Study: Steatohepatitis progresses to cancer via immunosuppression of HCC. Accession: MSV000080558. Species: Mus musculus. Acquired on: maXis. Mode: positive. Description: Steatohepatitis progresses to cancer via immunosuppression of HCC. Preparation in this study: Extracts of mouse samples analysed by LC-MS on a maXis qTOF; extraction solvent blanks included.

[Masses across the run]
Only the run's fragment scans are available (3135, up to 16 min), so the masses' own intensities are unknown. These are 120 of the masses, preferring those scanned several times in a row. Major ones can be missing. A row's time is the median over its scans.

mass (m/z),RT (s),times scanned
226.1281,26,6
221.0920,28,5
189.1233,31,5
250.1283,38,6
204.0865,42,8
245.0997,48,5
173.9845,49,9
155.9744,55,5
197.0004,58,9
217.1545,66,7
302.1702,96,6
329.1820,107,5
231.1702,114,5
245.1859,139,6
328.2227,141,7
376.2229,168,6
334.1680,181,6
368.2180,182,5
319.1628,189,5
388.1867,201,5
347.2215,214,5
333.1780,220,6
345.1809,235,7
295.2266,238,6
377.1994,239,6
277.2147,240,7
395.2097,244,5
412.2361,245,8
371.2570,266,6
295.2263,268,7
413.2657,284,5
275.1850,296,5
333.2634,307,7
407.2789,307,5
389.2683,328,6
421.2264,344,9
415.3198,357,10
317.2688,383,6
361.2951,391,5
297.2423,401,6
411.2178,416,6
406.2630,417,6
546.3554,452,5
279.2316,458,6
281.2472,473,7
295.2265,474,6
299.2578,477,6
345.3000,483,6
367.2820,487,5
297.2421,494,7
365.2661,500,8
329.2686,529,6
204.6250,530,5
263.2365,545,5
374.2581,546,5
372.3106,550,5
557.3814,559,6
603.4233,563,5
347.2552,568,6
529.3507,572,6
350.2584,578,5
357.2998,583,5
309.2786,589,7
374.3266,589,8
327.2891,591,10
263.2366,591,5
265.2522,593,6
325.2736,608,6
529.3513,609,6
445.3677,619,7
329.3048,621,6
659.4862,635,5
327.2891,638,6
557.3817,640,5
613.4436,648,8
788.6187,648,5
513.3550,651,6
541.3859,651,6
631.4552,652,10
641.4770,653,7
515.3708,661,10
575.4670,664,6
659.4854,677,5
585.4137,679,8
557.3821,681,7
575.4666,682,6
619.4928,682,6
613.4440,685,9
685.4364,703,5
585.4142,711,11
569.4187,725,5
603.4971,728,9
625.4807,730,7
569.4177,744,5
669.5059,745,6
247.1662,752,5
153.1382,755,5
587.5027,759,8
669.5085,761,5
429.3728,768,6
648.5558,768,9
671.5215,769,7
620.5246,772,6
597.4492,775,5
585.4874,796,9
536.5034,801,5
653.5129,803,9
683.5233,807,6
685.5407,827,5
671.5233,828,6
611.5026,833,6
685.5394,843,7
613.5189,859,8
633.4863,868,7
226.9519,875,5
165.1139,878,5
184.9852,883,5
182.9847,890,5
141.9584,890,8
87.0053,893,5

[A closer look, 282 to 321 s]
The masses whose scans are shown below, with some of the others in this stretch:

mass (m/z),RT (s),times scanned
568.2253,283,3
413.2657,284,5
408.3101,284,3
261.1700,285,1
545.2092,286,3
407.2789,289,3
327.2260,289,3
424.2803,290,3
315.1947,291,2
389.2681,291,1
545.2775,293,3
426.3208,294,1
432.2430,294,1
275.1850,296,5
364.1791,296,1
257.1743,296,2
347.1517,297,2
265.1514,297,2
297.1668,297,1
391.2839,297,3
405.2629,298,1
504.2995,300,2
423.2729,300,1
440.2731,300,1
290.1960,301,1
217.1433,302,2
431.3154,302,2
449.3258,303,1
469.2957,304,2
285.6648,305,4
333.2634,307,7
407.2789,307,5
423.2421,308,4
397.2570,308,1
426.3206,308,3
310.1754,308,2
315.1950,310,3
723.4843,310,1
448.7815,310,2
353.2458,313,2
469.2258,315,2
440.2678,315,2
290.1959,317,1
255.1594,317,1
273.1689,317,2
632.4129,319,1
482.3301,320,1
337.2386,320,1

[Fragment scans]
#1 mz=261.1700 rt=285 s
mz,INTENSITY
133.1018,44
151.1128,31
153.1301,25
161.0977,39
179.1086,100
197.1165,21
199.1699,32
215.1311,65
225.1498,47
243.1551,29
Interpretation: Mass differences fit 2 H2O to 225.1498. Assigned ions: 225.1498 C13H21O3+, 133.1018 C10H13+. Ion formula probably C13H25O5+. Much of the strong signal is not assigned to this ion.

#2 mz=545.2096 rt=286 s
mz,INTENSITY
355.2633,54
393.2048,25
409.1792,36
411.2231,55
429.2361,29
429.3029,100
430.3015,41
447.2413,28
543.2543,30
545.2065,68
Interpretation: Not annotated.

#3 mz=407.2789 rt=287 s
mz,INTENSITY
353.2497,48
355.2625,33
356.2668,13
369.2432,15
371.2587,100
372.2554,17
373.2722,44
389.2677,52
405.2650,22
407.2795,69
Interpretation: Mass differences fit H2O to 389.2677, 2 H2O to 371.2587. Fragment formulas: 389.2677 C24H37O4+, 371.2587 C24H35O3+, 353.2497 C24H33O2+. Ion formula C24H39O5+; adduct and structure open.

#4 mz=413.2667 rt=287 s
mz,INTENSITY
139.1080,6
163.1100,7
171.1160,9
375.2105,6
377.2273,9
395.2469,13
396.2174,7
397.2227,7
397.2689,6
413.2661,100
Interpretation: Ion formula probably C24H38NaO4+. This scan alone may not settle the call.

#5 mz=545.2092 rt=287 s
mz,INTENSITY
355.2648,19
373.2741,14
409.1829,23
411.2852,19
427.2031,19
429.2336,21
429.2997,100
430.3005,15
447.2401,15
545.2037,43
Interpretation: No annotation.

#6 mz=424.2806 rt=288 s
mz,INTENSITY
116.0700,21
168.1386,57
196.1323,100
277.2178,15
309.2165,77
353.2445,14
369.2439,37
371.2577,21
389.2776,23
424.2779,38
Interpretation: Fragments: 353.2445 C19H33N2O4+, 309.2165 C17H29N2O3+, 277.2178 C18H29O2+, 196.1323 C11H18NO2+, 168.1386 C10H18NO+, 116.0700 C5H10NO2+. Ion formula probably C22H38N3O5+.

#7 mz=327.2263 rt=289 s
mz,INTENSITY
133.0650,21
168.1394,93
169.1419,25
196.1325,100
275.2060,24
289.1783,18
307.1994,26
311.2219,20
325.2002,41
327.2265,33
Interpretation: Ion formula probably C17H31N2O4+. This scan alone may not settle the call.

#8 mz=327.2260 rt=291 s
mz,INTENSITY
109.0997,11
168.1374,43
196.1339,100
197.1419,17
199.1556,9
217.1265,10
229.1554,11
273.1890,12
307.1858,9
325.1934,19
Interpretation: Ion formula probably C17H31N2O4+. This scan alone may not settle the call.

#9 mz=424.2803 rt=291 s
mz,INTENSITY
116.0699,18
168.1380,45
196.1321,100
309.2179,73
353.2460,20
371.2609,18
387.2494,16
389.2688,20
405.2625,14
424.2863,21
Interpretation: Likely formula C22H37N3O5 ([M+H]+, ion C22H38N3O5+). This scan alone may not settle the call.

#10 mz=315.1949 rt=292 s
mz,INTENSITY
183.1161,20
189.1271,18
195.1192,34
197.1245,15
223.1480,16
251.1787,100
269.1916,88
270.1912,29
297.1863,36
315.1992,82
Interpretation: Mass differences fit CH2O2 + H2O to 251.1787. Formula candidates: C20H27O3+ 0.94. Assuming C20H27O3+: assigned ions: 297.1863 C20H25O2+, 269.1916 C19H25O+, 251.1787 C19H23+. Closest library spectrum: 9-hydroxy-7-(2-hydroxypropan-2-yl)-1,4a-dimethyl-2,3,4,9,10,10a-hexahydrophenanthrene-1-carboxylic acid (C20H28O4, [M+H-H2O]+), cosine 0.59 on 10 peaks; too weak to name it.

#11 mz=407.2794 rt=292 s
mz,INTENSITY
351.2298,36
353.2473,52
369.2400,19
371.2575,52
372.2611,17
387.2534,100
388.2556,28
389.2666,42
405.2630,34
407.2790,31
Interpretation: Mass differences fit 2 H2O to 371.2575, 3 H2O to 353.2473. Ion formula C24H39O5+; adduct and structure open. This scan alone may not settle the call.

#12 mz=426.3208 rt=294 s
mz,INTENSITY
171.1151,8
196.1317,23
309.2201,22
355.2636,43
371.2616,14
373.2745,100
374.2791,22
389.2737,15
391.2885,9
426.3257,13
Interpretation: Fragments: 373.2745 C24H37O3+, 355.2636 C24H35O2+, 309.2201 C22H29O+. [M+NH4]+ of C24H40O5; probably cholic acid, CC(CCC(=O)O)C1CCC2C3C(O)CC4CC(O)CCC4(C)C3CC(O)C12C or a near isomer. Class: Steroids and steroid derivatives.
Ranked candidates for C24H40O5 [M+NH4]+:
- 0.14 cholic acid, CC(CCC(=O)O)C1CCC2C3C(O)CC4CC(O)CCC4(C)C3CC(O)C12C
- 0.06 Muricholic acid, CC(CCC(=O)O)C1CCC2C3C(O)C(O)C4CC(O)CCC4(C)C3CCC12C
- 0.04 1,3,12-Trihydroxycholan-24-oic acid, CC(CCC(=O)O)C1CCC2C3CCC4CC(O)CC(O)C4(C)C3CC(O)C12C
- 0.76 none of these

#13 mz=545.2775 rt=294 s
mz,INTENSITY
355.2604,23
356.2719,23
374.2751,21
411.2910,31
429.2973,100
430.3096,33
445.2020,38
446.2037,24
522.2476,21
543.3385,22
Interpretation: Ion formula probably C27H45O9S+. This scan alone may not settle the call.

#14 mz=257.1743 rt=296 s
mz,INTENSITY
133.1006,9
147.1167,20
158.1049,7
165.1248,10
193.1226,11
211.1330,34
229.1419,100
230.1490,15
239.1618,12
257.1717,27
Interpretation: Mass differences fit C2H6O to 211.1330. Ion formula probably C14H25O4+. This ion alone may not settle the call.

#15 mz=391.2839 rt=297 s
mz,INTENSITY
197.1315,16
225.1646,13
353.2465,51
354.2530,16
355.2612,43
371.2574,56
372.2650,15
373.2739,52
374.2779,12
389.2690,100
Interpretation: Mass differences fit H2O to 373.2739. Ion formula C24H39O4+; adduct and structure open. Possibly formed in the source.

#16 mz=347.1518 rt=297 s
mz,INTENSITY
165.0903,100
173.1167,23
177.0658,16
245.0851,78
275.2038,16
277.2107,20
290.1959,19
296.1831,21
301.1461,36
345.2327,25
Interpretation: Mass differences fit CH2O2 to 301.1461. Likely formula C16H26O6S ([M+H]+, ion C16H27O6S+). This scan alone may not settle the call.

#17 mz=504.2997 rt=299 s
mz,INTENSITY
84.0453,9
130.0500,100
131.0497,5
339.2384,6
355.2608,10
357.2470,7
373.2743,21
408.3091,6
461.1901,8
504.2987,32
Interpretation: Assigned product ions: 373.2743 C24H37O3+, 357.2470 C20H37O3S+, 130.0500 C5H8NO3+, 84.0453 C4H6NO+. Ion formula probably C25H46NO7S+. Class: Carboxylic acids and derivatives.
Ranked candidates for C25H45NO7S [M+H]+:
- 0.05 CCCCCCCCOC(=O)CC(SCC(NC(C)=O)C(=O)O)C(=O)OCCCCCCCC (in silico)
- 0.05 CCCCC(CC)COC(=O)CC(SCC(NC(C)=O)C(=O)O)C(=O)OCC(CC)CCCC (in silico)
- 0.90 none of these

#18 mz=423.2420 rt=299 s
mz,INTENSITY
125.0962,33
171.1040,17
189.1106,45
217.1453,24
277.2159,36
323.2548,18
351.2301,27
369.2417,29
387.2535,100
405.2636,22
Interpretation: Low-mass fragments fit 125.0962 C8H13O+.

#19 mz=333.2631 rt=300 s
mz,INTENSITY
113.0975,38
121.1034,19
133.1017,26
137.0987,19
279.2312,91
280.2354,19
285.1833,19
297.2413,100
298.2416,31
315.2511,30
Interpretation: Mass differences fit 2 H2O to 297.2413, 3 H2O to 279.2312. Fragments: 297.2413 C18H33O3+, 279.2312 C18H31O2+, 133.1017 C10H13+. Likely formula C18H36O5 ([M+H]+, ion C18H37O5+).

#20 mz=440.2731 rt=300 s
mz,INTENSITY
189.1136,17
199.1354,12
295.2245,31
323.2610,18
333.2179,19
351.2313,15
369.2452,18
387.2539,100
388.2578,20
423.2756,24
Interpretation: No annotation.

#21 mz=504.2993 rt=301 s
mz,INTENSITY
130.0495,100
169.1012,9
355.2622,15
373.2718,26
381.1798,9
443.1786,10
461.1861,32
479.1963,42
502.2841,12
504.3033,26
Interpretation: Peaks explained: 355.2622 C24H35O2+, 169.1012 C13H13+, 130.0495 C5H8NO3+. Ion formula probably C25H46NO7S+.

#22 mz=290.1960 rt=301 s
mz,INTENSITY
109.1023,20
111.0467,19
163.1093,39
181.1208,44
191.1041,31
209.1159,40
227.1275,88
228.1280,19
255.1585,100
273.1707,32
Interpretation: Mass differences fit NH3 to 273.1707, H2O + NH3 to 255.1585. Peaks explained: 273.1707 C14H25O5+, 255.1585 C14H23O4+, 227.1275 C12H19O4+. Ion formula C14H28NO5+; adduct and structure open.

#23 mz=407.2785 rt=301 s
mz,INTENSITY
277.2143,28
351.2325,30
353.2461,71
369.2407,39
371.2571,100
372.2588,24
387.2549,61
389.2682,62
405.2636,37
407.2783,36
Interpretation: Mass differences fit H2O to 389.2682, 2 H2O to 371.2571, 3 H2O to 353.2461. Fragment formulas: 389.2682 C24H37O4+, 371.2571 C24H35O3+, 353.2461 C24H33O2+. Ion formula C24H39O5+; adduct and structure open.

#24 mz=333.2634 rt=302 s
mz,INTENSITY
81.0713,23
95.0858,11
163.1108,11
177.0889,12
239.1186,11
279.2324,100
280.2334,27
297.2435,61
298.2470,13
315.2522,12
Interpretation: Mass differences fit H2O to 315.2522, 2 H2O to 297.2435, 3 H2O to 279.2324. Likely formula C18H36O5 ([M+H]+, ion C18H37O5+). Class: Fatty Acyls.

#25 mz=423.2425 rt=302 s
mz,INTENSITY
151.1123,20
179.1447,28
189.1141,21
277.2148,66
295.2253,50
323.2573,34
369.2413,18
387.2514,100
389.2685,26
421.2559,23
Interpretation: Low-mass fragments fit 151.1123 C10H15O+.

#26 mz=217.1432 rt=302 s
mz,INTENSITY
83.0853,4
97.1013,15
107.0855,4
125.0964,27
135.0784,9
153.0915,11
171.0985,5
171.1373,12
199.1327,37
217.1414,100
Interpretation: Mass differences fit H2O to 199.1327, CH2O2 to 171.1373. Formula candidates: C11H21O4+ 0.94. If right, neutral C11H20O4, [M+H]+. Assuming C11H21O4+: peaks explained: 199.1327 C11H19O3+, 125.0964 C8H13O+, 97.1013 C7H13+.

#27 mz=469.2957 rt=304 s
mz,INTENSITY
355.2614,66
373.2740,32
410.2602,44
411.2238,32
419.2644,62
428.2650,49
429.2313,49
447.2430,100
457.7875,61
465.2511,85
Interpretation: Unassigned.

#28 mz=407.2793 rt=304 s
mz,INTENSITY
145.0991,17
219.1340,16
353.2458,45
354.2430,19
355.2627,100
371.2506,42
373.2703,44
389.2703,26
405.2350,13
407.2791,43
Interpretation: Mass differences fit H2O to 389.2703. Assigned product ions: 389.2703 C24H37O4+, 353.2458 C24H33O2+. Ion formula C24H39O5+; adduct and structure open.

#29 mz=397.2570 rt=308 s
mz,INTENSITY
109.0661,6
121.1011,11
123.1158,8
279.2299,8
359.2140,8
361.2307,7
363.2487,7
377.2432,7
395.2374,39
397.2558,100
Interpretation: Low-mass fragments fit 121.1011 C9H13+.

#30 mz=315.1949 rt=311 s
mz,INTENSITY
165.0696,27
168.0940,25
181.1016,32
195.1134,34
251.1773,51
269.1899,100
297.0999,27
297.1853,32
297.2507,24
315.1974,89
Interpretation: Mass differences fit H2O to 297.1853, CH2O2 to 269.1899. Ion formula C20H27O3+; adduct and structure open.

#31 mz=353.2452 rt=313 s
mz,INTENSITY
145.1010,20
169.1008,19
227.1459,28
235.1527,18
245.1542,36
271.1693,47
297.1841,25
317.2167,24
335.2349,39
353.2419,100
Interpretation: Mass differences fit H2O to 335.2349, C4H8 to 297.1841. Low-mass fragments fit 169.1008 C13H13+, 145.1010 C11H13+. Formula candidates: C19H33N2O4+ 0.20.

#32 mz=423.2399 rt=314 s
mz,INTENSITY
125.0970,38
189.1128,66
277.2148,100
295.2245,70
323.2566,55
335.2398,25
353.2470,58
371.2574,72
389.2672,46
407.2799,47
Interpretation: Low-mass fragments fit 125.0970 C8H13O+.

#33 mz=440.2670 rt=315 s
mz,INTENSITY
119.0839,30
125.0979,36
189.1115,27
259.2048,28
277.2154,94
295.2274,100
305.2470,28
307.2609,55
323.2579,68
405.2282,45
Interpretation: Not annotated.

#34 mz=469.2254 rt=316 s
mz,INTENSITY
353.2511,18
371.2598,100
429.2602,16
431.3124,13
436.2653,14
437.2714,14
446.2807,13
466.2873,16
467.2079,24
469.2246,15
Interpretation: Assigned ions: 371.2598 C24H35O3+, 353.2511 C21H37O2S+. Ion formula probably C24H37O7S+.

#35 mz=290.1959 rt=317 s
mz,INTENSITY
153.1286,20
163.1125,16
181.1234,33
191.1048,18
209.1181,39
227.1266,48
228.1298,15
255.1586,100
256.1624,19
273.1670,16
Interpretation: Mass differences fit H2O + NH3 to 255.1586. Ion formula probably C14H28NO5+. This scan alone may not settle the call.

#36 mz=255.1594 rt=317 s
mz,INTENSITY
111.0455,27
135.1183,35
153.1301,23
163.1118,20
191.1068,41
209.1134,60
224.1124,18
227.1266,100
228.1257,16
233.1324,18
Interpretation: Ion formula probably C14H23O4+.

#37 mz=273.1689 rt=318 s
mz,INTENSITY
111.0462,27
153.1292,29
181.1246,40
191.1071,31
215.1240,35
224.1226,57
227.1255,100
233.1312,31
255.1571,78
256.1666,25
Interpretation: Ion formula probably C14H25O5+. This ion alone may not settle the call. Much of the strong signal is not assigned to this ion.

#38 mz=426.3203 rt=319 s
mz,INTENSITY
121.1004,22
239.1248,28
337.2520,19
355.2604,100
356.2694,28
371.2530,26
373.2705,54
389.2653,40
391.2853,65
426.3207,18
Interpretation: Fragments: 391.2853 C24H39O4+, 121.1004 C9H13+. Ion formula C24H44NO5+; adduct and structure open.

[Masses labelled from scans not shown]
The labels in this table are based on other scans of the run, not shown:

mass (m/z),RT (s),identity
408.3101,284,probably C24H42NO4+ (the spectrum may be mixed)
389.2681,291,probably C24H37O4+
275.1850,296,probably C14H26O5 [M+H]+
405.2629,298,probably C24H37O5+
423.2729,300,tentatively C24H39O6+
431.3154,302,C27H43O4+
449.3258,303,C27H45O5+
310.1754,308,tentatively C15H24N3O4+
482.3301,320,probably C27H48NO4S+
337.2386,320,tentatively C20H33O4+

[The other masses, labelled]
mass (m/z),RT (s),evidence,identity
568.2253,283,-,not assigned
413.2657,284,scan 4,tentatively C24H38NaO4+
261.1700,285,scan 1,tentatively C13H25O5+ (the spectrum may be mixed)
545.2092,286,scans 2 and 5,not assigned
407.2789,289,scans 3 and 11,probably C24H39O5+
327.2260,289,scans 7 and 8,tentatively C17H31N2O4+
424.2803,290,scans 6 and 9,probably C22H37N3O5 [M+H]+
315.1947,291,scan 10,not assigned
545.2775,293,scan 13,tentatively C27H45O9S+
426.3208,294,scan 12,"likely cholic acid or an isomer, C24H40O5 [M+NH4]+"
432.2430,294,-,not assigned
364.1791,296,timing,probably [M+NH4]+ of the molecule that gives 347.1517 (C16H26O6S)
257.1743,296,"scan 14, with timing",probably [M+H-H2O]+ of the molecule that gives 275.1850 (C14H26O5)
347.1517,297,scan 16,probably C16H26O6S [M+H]+
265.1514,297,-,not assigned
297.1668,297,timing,probably [M+Na]+ of the molecule that gives 275.1850 (C14H26O5)
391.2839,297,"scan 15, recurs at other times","probably C24H39O4+ (perhaps background, or a peak's tail)"
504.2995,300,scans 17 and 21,tentatively C25H46NO7S+
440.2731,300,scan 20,not assigned
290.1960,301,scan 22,probably C14H28NO5+
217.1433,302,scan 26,not assigned
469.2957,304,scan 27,not assigned
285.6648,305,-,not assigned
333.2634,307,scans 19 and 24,probably C18H36O5 [M+H]+
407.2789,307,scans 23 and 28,probably C24H39O5+
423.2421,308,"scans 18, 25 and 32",not assigned
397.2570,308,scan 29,not assigned
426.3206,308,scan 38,probably C24H44NO5+
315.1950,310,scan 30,probably C20H27O3+
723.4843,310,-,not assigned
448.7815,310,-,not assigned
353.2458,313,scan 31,not assigned
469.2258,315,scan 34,tentatively C24H37O7S+
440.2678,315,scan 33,not assigned
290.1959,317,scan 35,tentatively C14H28NO5+
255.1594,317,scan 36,tentatively C14H23O4+
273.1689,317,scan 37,tentatively C14H25O5+ (the spectrum may be mixed)
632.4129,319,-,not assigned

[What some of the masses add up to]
- At 296 s, 3 masses probably come from one molecule, C14H26O5: 275.1850 [M+H]+, 297.1668 [M+Na]+ and 257.1743 [M+H-H2O]+.
- At 297 s, 2 masses probably come from one molecule, C16H26O6S: 347.1517 [M+H]+ and 364.1791 [M+NH4]+.